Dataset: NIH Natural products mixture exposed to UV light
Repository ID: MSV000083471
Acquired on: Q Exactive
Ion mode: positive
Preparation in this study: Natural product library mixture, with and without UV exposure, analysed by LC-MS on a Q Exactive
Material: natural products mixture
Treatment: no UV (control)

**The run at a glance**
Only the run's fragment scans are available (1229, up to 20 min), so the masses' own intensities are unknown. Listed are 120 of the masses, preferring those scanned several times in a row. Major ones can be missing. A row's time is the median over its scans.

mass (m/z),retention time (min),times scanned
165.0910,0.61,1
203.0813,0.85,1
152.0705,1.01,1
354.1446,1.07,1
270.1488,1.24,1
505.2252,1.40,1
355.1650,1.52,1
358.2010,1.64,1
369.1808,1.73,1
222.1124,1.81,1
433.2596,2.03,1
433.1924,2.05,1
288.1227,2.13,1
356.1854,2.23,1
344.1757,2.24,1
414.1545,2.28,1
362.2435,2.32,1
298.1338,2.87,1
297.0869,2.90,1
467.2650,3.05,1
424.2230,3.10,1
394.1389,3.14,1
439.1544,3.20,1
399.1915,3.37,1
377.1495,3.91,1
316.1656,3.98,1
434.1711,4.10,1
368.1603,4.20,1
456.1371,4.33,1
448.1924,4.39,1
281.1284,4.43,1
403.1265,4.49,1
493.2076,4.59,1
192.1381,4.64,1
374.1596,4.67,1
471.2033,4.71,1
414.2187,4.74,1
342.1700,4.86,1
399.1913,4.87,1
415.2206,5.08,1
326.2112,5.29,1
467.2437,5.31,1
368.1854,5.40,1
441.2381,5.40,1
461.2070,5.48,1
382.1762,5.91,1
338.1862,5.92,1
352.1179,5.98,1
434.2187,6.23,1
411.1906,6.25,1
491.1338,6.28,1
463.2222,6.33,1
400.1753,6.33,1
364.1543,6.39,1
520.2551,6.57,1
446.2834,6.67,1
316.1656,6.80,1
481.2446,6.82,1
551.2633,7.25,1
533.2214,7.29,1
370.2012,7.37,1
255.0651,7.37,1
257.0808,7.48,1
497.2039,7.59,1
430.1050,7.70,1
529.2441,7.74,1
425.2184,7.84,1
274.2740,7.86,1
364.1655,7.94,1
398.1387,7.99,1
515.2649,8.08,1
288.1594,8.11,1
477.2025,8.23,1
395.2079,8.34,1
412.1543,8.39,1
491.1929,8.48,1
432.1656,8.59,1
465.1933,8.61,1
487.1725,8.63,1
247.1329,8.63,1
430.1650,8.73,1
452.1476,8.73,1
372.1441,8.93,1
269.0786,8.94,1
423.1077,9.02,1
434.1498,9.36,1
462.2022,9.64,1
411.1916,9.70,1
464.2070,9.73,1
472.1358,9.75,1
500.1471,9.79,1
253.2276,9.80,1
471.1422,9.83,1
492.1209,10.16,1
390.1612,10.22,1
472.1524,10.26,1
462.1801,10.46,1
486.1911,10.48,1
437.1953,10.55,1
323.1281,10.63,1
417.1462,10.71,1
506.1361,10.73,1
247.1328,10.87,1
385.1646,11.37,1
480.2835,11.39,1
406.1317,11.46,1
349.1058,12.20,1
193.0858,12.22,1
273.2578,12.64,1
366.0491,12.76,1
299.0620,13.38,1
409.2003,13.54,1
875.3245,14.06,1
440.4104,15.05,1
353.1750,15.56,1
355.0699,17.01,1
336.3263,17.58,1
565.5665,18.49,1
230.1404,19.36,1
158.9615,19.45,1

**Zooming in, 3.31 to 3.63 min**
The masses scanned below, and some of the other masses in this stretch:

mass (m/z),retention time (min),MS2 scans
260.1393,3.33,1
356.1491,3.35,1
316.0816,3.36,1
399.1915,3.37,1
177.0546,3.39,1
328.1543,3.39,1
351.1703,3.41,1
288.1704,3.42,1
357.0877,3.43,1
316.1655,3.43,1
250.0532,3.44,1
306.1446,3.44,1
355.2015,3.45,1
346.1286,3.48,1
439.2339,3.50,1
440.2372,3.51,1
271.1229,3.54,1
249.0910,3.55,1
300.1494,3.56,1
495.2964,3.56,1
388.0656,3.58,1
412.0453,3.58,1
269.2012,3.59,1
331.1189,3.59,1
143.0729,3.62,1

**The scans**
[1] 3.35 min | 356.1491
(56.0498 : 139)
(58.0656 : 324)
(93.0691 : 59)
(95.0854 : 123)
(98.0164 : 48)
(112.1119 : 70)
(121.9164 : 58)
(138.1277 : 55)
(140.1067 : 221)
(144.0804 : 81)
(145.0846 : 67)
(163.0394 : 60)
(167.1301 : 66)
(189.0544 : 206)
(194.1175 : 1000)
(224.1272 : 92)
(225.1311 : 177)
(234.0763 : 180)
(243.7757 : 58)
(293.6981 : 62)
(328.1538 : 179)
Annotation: Tentative composition C20H22NO5+.
Annotated peaks: 56.0498 = C3H6N+ | 58.0656 = C3H8N+ | 93.0691 = C7H9+ | 95.0854 = C7H11+ | 112.1119 = C7H14N+ | 138.1277 = C9H16N+ | 140.1067 = C8H14NO+ | 144.0804 = C10H10N+ | 163.0394 = C9H7O3+ loss of C11H15NO2 | 189.0544 = C11H9O3+ loss of C9H13NO2 | 194.1175 = C11H16NO2+ loss of C9H6O3 | 224.1272 = C12H18NO3+ loss of C8H4O2 | 234.0763 = C12H12NO4+ loss of C8H10O | 328.1538 = C19H22NO4+ loss of CO

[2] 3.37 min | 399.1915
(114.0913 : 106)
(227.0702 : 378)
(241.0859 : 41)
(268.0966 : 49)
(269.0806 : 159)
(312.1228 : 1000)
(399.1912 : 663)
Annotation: C22H26N2O5, [M+H]+: Cc1coc2cc3oc(=O)c(CCC(=O)NCCN4CCOCC4)c(C)c3cc12 or an isomer (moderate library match). Class: Coumarins and derivatives.
Annotated peaks: 114.0913 = C6H12NO+ | 227.0702 = C14H11O3+ loss of C8H16N2O2 | 241.0859 = C15H13O3+ loss of C7H14N2O2 | 268.0966 = C16H14NO3+ loss of C6H13NO2 | 269.0806 = C16H13O4+ loss of C6H14N2O | 312.1228 = C18H18NO4+ loss of C4H9NO | 399.1912 = precursor

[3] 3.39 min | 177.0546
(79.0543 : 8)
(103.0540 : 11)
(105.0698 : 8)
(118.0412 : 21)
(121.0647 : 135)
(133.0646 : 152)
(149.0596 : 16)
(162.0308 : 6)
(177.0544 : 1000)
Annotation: [M+H]+ of herniarin (C10H8O3); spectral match. COc1ccc2ccc(=O)oc2c1. (Coumarins and derivatives).
Annotated peaks: 103.0540 = C8H7+ loss of C2H2O3 | 118.0412 = C8H6O+• | 121.0647 = C8H9O+ loss of C2O2 | 133.0646 = C9H9O+ loss of CO2 | 149.0596 = C9H9O2+ loss of CO | 177.0544 = precursor

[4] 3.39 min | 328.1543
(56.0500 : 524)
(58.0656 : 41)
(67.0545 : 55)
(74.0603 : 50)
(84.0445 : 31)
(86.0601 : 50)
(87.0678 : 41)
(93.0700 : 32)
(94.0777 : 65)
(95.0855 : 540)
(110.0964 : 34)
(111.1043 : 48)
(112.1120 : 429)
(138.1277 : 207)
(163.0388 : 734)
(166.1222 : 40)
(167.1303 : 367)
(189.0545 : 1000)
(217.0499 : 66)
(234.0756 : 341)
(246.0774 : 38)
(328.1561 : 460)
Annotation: The ion is C19H22NO4+. Class: Coumarins and derivatives.
Annotated peaks: 56.0500 = C3H6N+ | 58.0656 = C3H8N+ | 67.0545 = C5H7+ | 74.0603 = C3H8NO+ | 86.0601 = C4H8NO+ | 95.0855 = C7H11+ | 112.1120 = C7H14N+ | 138.1277 = C9H16N+ loss of C10H6O4 | 163.0388 = C9H7O3+ loss of C10H15NO | 166.1222 = C10H16NO+ loss of C9H6O3 | 189.0545 = C11H9O3+ loss of C8H13NO | 217.0499 = C12H9O4+ loss of C7H13N | 234.0756 = C12H12NO4+ loss of C7H10 | 328.1561 = precursor

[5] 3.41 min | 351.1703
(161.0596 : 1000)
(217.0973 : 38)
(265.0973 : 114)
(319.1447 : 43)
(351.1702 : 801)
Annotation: Tentative composition C21H23N2O3+.
Annotated peaks: 161.0596 = C10H9O2+ loss of C11H14N2O | 265.0973 = C16H13N2O2+ loss of C5H10O | 319.1447 = C20H19N2O2+ loss of CH4O | 351.1702 = precursor

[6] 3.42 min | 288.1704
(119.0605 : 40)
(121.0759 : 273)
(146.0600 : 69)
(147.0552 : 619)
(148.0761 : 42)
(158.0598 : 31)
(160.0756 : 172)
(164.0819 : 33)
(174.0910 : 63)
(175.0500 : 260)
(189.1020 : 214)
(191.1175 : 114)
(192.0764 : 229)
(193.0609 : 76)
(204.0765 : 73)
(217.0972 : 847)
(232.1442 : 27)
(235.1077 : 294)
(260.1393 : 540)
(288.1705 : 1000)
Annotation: Tentative composition C16H22N3O2+.
Annotated peaks: 119.0605 = C7H7N2+ loss of C9H15NO2 | 121.0759 = C7H9N2+ loss of C9H13NO2 | 146.0600 = C9H8NO+ loss of C7H14N2O | 147.0552 = C8H7N2O+ loss of C8H15NO | 148.0761 = C9H10NO+ loss of C7H12N2O | 160.0756 = C10H10NO+ loss of C6H12N2O | 174.0910 = C11H12NO+ loss of C5H10N2O | 175.0500 = C9H7N2O2+ loss of C7H15N | 189.1020 = C11H13N2O+ loss of C5H9NO | 191.1175 = C11H15N2O+ loss of C5H7NO | 192.0764 = C9H10N3O2+ loss of C7H12 | 204.0765 = C10H10N3O2+ loss of C6H12 | 217.0972 = C12H13N2O2+ loss of C4H9N | 260.1393 = C14H18N3O2+ loss of C2H4 | 288.1705 = precursor

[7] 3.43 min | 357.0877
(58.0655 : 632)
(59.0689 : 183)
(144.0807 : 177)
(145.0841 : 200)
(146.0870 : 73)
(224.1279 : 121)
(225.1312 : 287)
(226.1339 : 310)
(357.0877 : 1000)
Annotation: The ion is C16H18N2NaO4S+. This ion alone may not settle the call.

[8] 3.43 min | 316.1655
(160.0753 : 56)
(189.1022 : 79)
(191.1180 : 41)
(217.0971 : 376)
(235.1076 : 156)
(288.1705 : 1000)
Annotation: Tentatively CC(C)C(NC(=O)N1CC2CC(C1)c1cccc(=O)n1C2)C(=O)O (C17H23N3O4, [M+H-H2O]+). Class: Lupin alkaloids.
Annotated peaks: 160.0753 = C10H10NO+ loss of C7H12N2O2 | 189.1022 = C11H13N2O+ loss of C6H9NO2 | 191.1180 = C11H15N2O+ loss of C6H7NO2 | 217.0971 = C12H13N2O2+ loss of C5H9NO | 235.1076 = C12H15N2O3+ loss of C5H7N | 288.1705 = C16H22N3O2+ loss of CO
Candidates for C17H23N3O4 [M+H-H2O]+, with the chance of each: CC(C)C(NC(=O)N1CC2CC(C1)c1cccc(=O)n1C2)C(=O)O: 0.70 | other: 0.30

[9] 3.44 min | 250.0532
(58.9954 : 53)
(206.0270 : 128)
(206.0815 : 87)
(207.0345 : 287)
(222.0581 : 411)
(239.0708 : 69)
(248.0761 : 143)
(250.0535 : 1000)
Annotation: Likely formula C12H11NO3S ([M+H]+, ion C12H12NO3S+).
Annotated peaks: 58.9954 = C2H3S+ loss of C10H9NO3 | 206.0270 = C10H8NO2S+ loss of C2H4O | 206.0815 = C11H12NO3+ loss of CS | 207.0345 = C10H9NO2S+• | 222.0581 = C11H12NO2S+ loss of CO | 250.0535 = precursor
Candidates for C12H11NO3S [M+H]+, with the chance of each: 2-(3,4-dimethoxyphenyl)-1,3-thiazole-5-carbaldehyde, COc1ccc(-c2ncc(C=O)s2)cc1OC: 0.11 | 2-(2,3-dimethoxyphenyl)-1,3-thiazole-4-carbaldehyde, COc1cccc(-c2nc(C=O)cs2)c1OC: 0.07 | other: 0.82

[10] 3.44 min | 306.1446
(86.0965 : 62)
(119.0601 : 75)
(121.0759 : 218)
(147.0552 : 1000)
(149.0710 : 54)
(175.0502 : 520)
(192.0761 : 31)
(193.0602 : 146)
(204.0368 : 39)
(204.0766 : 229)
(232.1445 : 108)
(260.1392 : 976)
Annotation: Tentatively CC(C)CC(NC(=O)N1CC(=O)Nc2ccccc21)C(=O)O or a related isomer (C15H19N3O4, [M+H]+). Class: Carboxylic acids and derivatives.
Annotated peaks: 86.0965 = C5H12N+ | 119.0601 = C7H7N2+ loss of C8H13NO4 | 121.0759 = C7H9N2+ loss of C8H11NO4 | 147.0552 = C8H7N2O+ loss of C7H13NO3 | 149.0710 = C8H9N2O+ loss of C7H11NO3 | 175.0502 = C9H7N2O2+ loss of C6H13NO2 | 193.0602 = C9H9N2O3+ loss of C6H11NO | 204.0766 = C10H10N3O2+ loss of C5H10O2 | 232.1445 = C13H18N3O+ loss of C2H2O3 | 260.1392 = C14H18N3O2+ loss of CH2O2

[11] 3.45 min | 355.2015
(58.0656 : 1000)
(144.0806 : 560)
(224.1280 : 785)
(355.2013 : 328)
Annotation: The ion is C21H27N2O3+.
Annotated peaks: 58.0656 = C3H8N+ | 144.0806 = C10H10N+ | 224.1280 = C12H18NO3+ loss of C9H9N | 355.2013 = precursor

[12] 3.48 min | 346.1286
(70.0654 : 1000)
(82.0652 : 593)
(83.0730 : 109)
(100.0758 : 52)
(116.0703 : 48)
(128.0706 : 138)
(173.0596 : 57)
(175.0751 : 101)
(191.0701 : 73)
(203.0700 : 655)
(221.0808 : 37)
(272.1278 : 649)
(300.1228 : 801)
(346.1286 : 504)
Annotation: Tentatively 1-{[(4-ethyl-2-oxo-2H-chromen-7-yl)oxy]acetyl}-proline, CCc1cc(=O)oc2cc(OCC(=O)N3CCCC3C(=O)O)ccc12 (C18H19NO6, [M+H]+). Class: Carboxylic acids and derivatives.
Annotated peaks: 70.0654 = C4H8N+ | 82.0652 = C5H8N+ | 100.0758 = C5H10NO+ | 116.0703 = C5H10NO2+ | 128.0706 = C6H10NO2+ | 173.0596 = C11H9O2+ loss of C7H11NO4 | 175.0751 = C11H11O2+ loss of C7H9NO4 | 191.0701 = C11H11O3+ loss of C7H9NO3 | 203.0700 = C12H11O3+ loss of C6H9NO3 | 272.1278 = C16H18NO3+ loss of C2H2O3 | 300.1228 = C17H18NO4+ loss of CH2O2 | 346.1286 = precursor
Candidates for C18H19NO6 [M+H]+, with the chance of each: 1-{[(4-ethyl-2-oxo-2H-chromen-7-yl)oxy]acetyl}-proline, CCc1cc(=O)oc2cc(OCC(=O)N3CCCC3C(=O)O)ccc12: 0.55 | Cc1c(C)c2ccc(OCC(=O)N3CCCC3C(=O)O)cc2oc1=O (in silico): 0.07 | other: 0.38

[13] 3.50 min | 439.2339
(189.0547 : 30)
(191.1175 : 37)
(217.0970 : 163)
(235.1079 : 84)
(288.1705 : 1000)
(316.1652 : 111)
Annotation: Level 3: C24H30N4O4 | [M+H]+ | C1C2CC(CN1C(=O)NC(C(=O)Nc1cccc(OC)c1)C(C)C)c1cccc(=O)n1C2 or isomer The isomer COc1ccc(NC(=O)C(NC(=O)N2CC3CC(C2)c2cccc(=O)n2C3)C(C)C)cc1 fits about as well. Belongs to Lupin alkaloids.
Annotated peaks: 191.1175 = C11H15N2O+ | 217.0970 = C12H13N2O2+ | 235.1079 = C12H15N2O3+ | 288.1705 = C16H22N3O2+ loss of C8H9NO2 | 316.1652 = C17H22N3O3+ loss of C7H9NO

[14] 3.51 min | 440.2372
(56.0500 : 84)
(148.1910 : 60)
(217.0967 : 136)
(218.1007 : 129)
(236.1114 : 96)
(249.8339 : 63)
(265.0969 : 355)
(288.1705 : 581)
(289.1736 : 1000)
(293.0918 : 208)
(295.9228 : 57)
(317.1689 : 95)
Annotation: The ion is C24H31N4O4+. Class: Lupin alkaloids. What was isolated is the M+1 isotope of that ion.

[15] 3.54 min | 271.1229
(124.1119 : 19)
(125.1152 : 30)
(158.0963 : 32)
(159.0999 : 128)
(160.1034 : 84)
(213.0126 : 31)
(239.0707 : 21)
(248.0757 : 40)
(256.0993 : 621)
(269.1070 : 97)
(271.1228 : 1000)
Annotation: Likely formula C19H14N2 ([M+H]+, ion C19H15N2+).
Annotated peaks: 256.0993 = C18H12N2+• | 271.1228 = precursor

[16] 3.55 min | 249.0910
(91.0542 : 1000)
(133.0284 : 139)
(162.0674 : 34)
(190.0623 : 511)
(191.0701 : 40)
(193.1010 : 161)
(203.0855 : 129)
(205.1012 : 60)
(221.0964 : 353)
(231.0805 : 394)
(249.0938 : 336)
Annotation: Likely formula C17H12O2 ([M+H]+, ion C17H13O2+).
Annotated peaks: 91.0542 = C7H7+ loss of C10H6O2 | 133.0284 = C8H5O2+ loss of C9H8 | 193.1010 = C15H13+ loss of C2O2 | 203.0855 = C16H11+ loss of CH2O2 | 205.1012 = C16H13+ loss of CO2 | 221.0964 = C16H13O+ loss of CO | 231.0805 = C17H11O+ loss of H2O
Candidates, with the chance of each: 5-phenyl-3-(phenylmethylene)furan-2(3H)-one, O=C1OC(c2ccccc2)=CC1=Cc1ccccc1 as [M+H]+: 0.10 | microperfuranone, O=C1OC(O)C(Cc2ccccc2)=C1c1ccccc1 as [M+H-H2O]+: 0.05 | 3-(1,3-dihydroinden-2-ylidene)-2-benzofuran-1-one, O=C1OC(=C2Cc3ccccc3C2)c2ccccc21 as [M+H]+: 0.04 | other: 0.81

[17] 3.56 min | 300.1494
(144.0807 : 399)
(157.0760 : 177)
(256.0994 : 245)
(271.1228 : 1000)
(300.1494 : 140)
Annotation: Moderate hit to Komarovicine, c1cnc2c(C3NCCc4c3[nH]c3ccccc43)cccc2c1; C20H17N3 as [M+H]+. The formula is firmer than the structure. Class: Alkaloids and derivatives > Harmala alkaloids.
Annotated peaks: 144.0807 = C10H10N+ loss of C10H8N2 | 157.0760 = C10H9N2+ loss of C10H9N | 256.0994 = C18H12N2+• | 271.1228 = C19H15N2+ loss of CH3N | 300.1494 = precursor

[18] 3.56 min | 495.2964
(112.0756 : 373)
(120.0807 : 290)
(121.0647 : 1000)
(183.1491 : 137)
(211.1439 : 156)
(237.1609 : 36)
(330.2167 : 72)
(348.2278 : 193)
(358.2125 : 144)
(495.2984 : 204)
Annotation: Level 2: C28H38N4O4 | [M+H]+ | COc1ccc(CNC(=O)C(NC(=O)C2CCN(C(=O)C(N)Cc3ccccc3)CC2)C(C)C)cc1. (Carboxylic acids and derivatives).
Annotated peaks: 112.0756 = C6H10NO+ | 120.0807 = C8H10N+ phenylalanine immonium | 121.0647 = C8H9O+ methoxybenzyl | 183.1491 = C10H19N2O+ | 211.1439 = C11H19N2O2+ | 330.2167 = C19H28N3O2+ from *C(NC(=O)C1CCN(C(=O)C(N)Cc2ccccc2)CC1)C(C)C | 348.2278 = C19H30N3O3+ from *N1CCC(C(=O)NC(C(=O)NCc2ccc(OC)cc2)C(C)C)CC1 | 358.2125 = C20H28N3O3+ from *C(=O)C(NC(=O)C1CCN(C(=O)C(N)Cc2ccccc2)CC1)C(C)C | 495.2984 = precursor

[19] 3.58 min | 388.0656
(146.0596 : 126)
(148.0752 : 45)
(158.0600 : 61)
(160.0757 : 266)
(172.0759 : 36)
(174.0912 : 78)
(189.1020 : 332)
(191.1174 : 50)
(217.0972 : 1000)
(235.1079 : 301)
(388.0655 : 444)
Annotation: Likely formula C18H18BrN3O2 ([M+H]+, ion C18H19BrN3O2+). Class: Lupin alkaloids.
Annotated peaks: 146.0596 = C9H8NO+ | 148.0752 = C9H10NO+ | 158.0600 = C10H8NO+ | 160.0757 = C10H10NO+ | 174.0912 = C11H12NO+ | 189.1020 = C11H13N2O+ loss of C7H6BrNO | 191.1174 = C11H15N2O+ loss of C7H4BrNO | 217.0972 = C12H13N2O2+ loss of C6H6BrN | 388.0655 = precursor
Candidates for C18H18BrN3O2 [M+H]+, with the chance of each: O=C(Nc1ccccc1Br)N1CC2CC(C1)c1cccc(=O)n1C2 (in silico): 0.09 | O=C(Nc1cccc(Br)c1)N1CC2CC(C1)c1cccc(=O)n1C2 (in silico): 0.07 | O=C(Nc1ccc(Br)cc1)N1CC2CC(C1)c1cccc(=O)n1C2: 0.06 | other: 0.78

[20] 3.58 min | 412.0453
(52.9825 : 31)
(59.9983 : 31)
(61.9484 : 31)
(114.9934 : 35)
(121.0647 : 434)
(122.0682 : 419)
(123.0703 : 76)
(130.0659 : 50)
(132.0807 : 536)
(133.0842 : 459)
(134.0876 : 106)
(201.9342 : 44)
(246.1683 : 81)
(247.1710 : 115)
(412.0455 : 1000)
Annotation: Small ions: 132.0807 C9H10N+, 121.0647 C8H9O+.

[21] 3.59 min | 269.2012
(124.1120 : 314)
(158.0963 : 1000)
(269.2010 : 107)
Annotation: Likely formula C18H24N2 ([M+H]+, ion C18H25N2+). Class: Indoles and derivatives.
Annotated peaks: 124.1120 = C8H14N+ loss of C10H11N | 158.0963 = C11H12N+ loss of C7H13N | 269.2010 = precursor
Candidates for C18H24N2 [M+H]+, with the chance of each: CCC1=CCN(CCc2c(C)[nH]c3ccccc23)CC1: 0.36 | CCC1=CCCN(CCc2cn(C)c3ccccc23)C1: 0.08 | CC1CCC2(C)c3c(c4ccccc4n3C)CCN2C1: 0.05 | other: 0.51

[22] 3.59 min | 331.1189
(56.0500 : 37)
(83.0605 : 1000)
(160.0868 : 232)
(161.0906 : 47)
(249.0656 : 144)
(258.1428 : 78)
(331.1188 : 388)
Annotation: C19H14N4O2, seen as [M+H]+. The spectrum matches Auranthine, c1ccc2nc3n(c(=O)c2c1)C1=Nc2ccccc2C(=O)NC1CC3 (MSI level 2). Class: Organoheterocyclic compounds > Benzodiazepines.
Annotated peaks: 56.0500 = C3H6N+ | 83.0605 = C4H7N2+ | 249.0656 = C15H9N2O2+ loss of C4H6N2 | 331.1188 = precursor

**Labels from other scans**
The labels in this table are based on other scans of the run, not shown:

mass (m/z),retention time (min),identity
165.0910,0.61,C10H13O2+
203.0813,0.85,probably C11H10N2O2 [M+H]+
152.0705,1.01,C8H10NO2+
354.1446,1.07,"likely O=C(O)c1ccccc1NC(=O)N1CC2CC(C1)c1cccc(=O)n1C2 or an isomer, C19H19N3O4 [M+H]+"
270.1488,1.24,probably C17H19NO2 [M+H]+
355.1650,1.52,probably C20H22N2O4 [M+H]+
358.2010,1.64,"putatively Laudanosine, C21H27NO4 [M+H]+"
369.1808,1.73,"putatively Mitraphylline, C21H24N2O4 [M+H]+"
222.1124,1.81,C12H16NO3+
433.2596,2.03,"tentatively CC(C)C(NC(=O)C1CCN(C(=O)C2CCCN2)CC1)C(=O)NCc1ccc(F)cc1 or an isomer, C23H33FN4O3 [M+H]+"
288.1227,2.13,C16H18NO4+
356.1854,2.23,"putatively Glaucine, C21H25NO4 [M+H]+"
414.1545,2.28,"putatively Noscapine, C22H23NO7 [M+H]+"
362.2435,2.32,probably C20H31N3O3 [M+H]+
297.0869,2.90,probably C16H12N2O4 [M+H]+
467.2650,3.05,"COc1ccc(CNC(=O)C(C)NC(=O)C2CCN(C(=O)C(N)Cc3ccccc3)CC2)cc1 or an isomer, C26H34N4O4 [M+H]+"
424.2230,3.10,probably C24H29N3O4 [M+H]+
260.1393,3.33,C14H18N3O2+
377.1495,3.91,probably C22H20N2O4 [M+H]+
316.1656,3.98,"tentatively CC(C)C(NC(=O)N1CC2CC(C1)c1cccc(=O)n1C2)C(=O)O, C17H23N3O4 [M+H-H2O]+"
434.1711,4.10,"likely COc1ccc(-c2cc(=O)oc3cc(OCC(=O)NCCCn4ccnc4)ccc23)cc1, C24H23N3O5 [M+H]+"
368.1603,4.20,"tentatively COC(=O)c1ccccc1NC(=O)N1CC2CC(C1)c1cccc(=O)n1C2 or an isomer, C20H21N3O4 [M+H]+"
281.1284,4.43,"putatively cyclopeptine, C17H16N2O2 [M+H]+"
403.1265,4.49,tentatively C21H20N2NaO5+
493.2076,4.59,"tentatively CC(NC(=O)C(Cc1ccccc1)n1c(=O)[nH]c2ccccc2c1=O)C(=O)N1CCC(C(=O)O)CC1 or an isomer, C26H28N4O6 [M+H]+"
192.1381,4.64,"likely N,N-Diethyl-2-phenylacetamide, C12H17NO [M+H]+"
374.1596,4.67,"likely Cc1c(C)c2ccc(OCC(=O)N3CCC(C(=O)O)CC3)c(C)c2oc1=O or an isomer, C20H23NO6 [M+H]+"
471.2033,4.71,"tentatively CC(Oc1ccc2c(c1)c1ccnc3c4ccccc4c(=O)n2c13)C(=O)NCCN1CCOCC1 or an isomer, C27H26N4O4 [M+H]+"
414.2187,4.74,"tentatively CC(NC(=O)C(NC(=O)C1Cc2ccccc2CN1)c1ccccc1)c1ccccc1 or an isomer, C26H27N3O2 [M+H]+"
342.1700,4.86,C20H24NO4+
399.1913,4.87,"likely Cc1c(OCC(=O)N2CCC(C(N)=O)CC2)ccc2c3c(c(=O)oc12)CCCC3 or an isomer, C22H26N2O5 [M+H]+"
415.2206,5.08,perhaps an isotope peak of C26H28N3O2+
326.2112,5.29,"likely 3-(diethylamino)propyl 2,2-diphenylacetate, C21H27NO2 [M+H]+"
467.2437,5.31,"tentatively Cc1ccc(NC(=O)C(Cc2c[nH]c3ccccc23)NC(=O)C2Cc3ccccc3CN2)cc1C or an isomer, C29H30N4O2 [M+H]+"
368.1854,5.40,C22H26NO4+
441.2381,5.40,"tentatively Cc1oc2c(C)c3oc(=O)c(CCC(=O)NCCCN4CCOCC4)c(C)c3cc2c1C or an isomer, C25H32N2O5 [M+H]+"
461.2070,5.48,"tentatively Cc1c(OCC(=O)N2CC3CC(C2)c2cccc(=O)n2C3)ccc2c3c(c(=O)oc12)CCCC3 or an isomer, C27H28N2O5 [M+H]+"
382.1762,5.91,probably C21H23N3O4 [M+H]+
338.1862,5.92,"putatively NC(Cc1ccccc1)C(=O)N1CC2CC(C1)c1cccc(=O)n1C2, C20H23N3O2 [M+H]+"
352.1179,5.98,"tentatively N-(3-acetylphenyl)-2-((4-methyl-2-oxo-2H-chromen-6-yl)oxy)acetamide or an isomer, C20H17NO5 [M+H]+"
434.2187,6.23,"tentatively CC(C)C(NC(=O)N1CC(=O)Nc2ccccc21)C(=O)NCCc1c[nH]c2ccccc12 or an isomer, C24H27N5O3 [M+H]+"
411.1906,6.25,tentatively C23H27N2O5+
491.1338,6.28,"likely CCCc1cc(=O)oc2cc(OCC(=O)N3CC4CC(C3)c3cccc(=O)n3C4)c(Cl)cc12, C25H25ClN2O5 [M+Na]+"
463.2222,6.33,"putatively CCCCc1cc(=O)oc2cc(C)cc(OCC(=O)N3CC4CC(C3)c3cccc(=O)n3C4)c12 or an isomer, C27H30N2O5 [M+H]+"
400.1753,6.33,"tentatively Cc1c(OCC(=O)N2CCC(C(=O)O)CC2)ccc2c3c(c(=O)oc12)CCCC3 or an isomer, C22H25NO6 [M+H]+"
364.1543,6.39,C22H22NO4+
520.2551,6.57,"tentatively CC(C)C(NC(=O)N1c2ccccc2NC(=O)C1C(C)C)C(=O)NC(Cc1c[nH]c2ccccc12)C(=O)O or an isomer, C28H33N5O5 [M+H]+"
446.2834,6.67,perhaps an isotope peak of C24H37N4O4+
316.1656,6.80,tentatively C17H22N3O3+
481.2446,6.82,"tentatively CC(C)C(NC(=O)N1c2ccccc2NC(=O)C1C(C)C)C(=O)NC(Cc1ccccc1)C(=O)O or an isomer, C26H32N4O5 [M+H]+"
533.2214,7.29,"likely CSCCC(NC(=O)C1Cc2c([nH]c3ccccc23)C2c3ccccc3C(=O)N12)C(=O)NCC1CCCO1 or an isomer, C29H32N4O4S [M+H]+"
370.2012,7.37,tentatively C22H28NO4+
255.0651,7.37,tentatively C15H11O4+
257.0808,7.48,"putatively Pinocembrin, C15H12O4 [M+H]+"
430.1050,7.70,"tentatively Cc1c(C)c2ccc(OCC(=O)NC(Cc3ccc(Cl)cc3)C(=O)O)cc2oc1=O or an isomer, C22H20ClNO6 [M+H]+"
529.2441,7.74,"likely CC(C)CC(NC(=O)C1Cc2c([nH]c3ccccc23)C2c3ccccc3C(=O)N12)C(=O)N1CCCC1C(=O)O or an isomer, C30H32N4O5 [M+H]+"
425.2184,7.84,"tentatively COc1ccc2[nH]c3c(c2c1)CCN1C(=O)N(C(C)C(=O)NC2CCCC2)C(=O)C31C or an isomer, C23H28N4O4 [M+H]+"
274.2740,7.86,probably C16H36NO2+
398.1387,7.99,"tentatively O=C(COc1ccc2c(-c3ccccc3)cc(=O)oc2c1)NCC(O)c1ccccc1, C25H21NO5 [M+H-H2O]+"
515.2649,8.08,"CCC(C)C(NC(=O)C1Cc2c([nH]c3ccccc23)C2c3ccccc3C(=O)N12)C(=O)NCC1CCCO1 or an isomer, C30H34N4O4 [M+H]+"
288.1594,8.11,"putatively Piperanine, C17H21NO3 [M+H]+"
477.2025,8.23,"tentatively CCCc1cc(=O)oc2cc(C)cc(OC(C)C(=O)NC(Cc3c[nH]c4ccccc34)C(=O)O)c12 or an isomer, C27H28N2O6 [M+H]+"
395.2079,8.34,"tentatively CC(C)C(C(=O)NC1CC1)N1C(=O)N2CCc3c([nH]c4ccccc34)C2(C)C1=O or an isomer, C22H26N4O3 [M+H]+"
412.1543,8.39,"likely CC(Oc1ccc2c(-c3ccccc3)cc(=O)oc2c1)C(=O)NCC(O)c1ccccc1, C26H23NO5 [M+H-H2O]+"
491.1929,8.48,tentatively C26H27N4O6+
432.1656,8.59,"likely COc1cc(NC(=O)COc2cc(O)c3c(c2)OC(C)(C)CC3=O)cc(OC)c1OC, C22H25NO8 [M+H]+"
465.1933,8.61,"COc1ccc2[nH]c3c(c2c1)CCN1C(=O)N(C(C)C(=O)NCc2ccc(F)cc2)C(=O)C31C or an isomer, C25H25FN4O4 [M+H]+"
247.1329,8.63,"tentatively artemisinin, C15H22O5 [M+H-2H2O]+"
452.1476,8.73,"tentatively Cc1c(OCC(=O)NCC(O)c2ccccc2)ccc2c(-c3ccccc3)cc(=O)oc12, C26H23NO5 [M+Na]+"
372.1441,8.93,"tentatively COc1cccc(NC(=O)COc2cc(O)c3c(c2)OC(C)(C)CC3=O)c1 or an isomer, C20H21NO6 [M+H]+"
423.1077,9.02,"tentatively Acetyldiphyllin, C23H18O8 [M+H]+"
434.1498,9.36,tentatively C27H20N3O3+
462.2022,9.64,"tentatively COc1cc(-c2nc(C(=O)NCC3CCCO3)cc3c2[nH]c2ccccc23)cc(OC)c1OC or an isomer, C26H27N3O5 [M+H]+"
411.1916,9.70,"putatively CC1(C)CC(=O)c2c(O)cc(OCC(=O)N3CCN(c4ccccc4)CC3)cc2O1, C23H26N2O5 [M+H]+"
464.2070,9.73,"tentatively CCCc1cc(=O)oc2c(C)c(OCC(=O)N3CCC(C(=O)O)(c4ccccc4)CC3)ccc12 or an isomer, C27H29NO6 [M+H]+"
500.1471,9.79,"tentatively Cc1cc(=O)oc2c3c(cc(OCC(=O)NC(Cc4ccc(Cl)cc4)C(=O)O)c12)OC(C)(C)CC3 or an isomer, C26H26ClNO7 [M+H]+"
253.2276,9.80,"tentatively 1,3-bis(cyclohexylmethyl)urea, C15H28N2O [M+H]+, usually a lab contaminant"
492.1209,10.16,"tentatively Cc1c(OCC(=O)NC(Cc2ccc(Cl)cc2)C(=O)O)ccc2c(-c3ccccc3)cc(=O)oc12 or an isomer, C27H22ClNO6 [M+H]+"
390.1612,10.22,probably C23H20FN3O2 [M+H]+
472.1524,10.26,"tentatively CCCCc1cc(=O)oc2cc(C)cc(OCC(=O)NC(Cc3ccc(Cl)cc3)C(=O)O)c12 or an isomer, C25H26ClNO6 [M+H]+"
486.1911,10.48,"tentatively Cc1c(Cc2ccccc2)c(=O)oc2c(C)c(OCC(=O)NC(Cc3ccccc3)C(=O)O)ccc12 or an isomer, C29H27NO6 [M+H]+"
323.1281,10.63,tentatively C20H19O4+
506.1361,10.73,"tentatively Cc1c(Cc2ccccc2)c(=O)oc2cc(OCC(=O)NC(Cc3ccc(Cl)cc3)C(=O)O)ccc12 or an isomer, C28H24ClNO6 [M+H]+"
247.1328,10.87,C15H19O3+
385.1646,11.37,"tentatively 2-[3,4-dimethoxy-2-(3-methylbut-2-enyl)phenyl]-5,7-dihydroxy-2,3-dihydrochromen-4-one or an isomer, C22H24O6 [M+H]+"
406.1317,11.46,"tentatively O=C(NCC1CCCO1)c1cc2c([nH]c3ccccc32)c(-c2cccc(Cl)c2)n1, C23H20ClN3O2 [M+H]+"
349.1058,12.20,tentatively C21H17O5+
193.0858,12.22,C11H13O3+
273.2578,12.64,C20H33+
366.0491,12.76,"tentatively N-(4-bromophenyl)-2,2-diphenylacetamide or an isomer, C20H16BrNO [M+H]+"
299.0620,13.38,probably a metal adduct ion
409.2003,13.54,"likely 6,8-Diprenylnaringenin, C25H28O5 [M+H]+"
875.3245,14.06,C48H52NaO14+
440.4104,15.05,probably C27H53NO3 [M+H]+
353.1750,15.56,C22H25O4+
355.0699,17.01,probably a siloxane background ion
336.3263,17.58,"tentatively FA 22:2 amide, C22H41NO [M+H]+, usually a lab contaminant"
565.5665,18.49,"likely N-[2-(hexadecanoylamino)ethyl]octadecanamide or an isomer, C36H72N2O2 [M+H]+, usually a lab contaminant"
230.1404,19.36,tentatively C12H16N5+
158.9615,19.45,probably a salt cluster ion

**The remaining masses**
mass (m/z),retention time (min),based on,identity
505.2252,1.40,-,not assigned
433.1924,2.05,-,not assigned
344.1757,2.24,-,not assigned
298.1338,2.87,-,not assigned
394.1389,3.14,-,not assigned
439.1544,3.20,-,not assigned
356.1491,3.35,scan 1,tentatively C20H22NO5+
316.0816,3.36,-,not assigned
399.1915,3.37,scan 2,"tentatively Cc1coc2cc3oc(=O)c(CCC(=O)NCCN4CCOCC4)c(C)c3cc12 or an isomer, C22H26N2O5 [M+H]+"
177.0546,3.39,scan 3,"putatively herniarin, C10H8O3 [M+H]+"
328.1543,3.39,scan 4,C19H22NO4+
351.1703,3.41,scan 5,tentatively C21H23N2O3+
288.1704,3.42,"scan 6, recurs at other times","tentatively C16H22N3O2+ (perhaps background, or a peak's tail)"
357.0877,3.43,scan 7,probably C16H18N2NaO4S+
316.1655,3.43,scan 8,"tentatively CC(C)C(NC(=O)N1CC2CC(C1)c1cccc(=O)n1C2)C(=O)O, C17H23N3O4 [M+H-H2O]+"
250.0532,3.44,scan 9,probably C12H11NO3S [M+H]+
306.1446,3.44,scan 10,"tentatively CC(C)CC(NC(=O)N1CC(=O)Nc2ccccc21)C(=O)O or an isomer, C15H19N3O4 [M+H]+"
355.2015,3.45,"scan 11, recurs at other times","C21H27N2O3+ (perhaps background, or a peak's tail)"
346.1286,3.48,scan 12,"tentatively 1-{[(4-ethyl-2-oxo-2H-chromen-7-yl)oxy]acetyl}-proline, C18H19NO6 [M+H]+"
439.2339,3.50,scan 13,"tentatively COc1cccc(NC(=O)C(NC(=O)N2CC3CC(C2)c2cccc(=O)n2C3)C(C)C)c1 or an isomer, C24H30N4O4 [M+H]+"
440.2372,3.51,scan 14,perhaps an isotope peak of C24H31N4O4+
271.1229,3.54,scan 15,probably C19H14N2 [M+H]+
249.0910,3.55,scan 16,probably C17H12O2 [M+H]+
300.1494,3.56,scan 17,"tentatively Komarovicine or an isomer, C20H17N3 [M+H]+"
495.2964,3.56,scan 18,"putatively COc1ccc(CNC(=O)C(NC(=O)C2CCN(C(=O)C(N)Cc3ccccc3)CC2)C(C)C)cc1, C28H38N4O4 [M+H]+"
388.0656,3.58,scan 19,probably C18H18BrN3O2 [M+H]+
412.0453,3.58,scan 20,not assigned
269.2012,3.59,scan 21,probably C18H24N2 [M+H]+
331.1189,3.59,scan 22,"putatively Auranthine, C19H14N4O2 [M+H]+"
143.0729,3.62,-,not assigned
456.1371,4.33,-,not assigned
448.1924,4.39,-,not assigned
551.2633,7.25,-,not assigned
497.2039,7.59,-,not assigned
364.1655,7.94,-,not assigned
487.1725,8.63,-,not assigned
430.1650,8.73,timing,probably [M+H]+ of the molecule that gives 452.1476 (C26H23NO5)
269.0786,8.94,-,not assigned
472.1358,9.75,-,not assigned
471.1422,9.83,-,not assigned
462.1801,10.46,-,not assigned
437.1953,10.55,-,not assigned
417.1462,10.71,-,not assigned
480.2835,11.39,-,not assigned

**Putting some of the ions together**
- At 8.73 min, 2 masses probably come from one molecule, tentatively Cc1c(OCC(=O)NCC(O)c2ccccc2)ccc2c(-c3ccccc3)cc(=O)oc12 (C26H23NO5): 452.1476 [M+Na]+ and 430.1650 [M+H]+.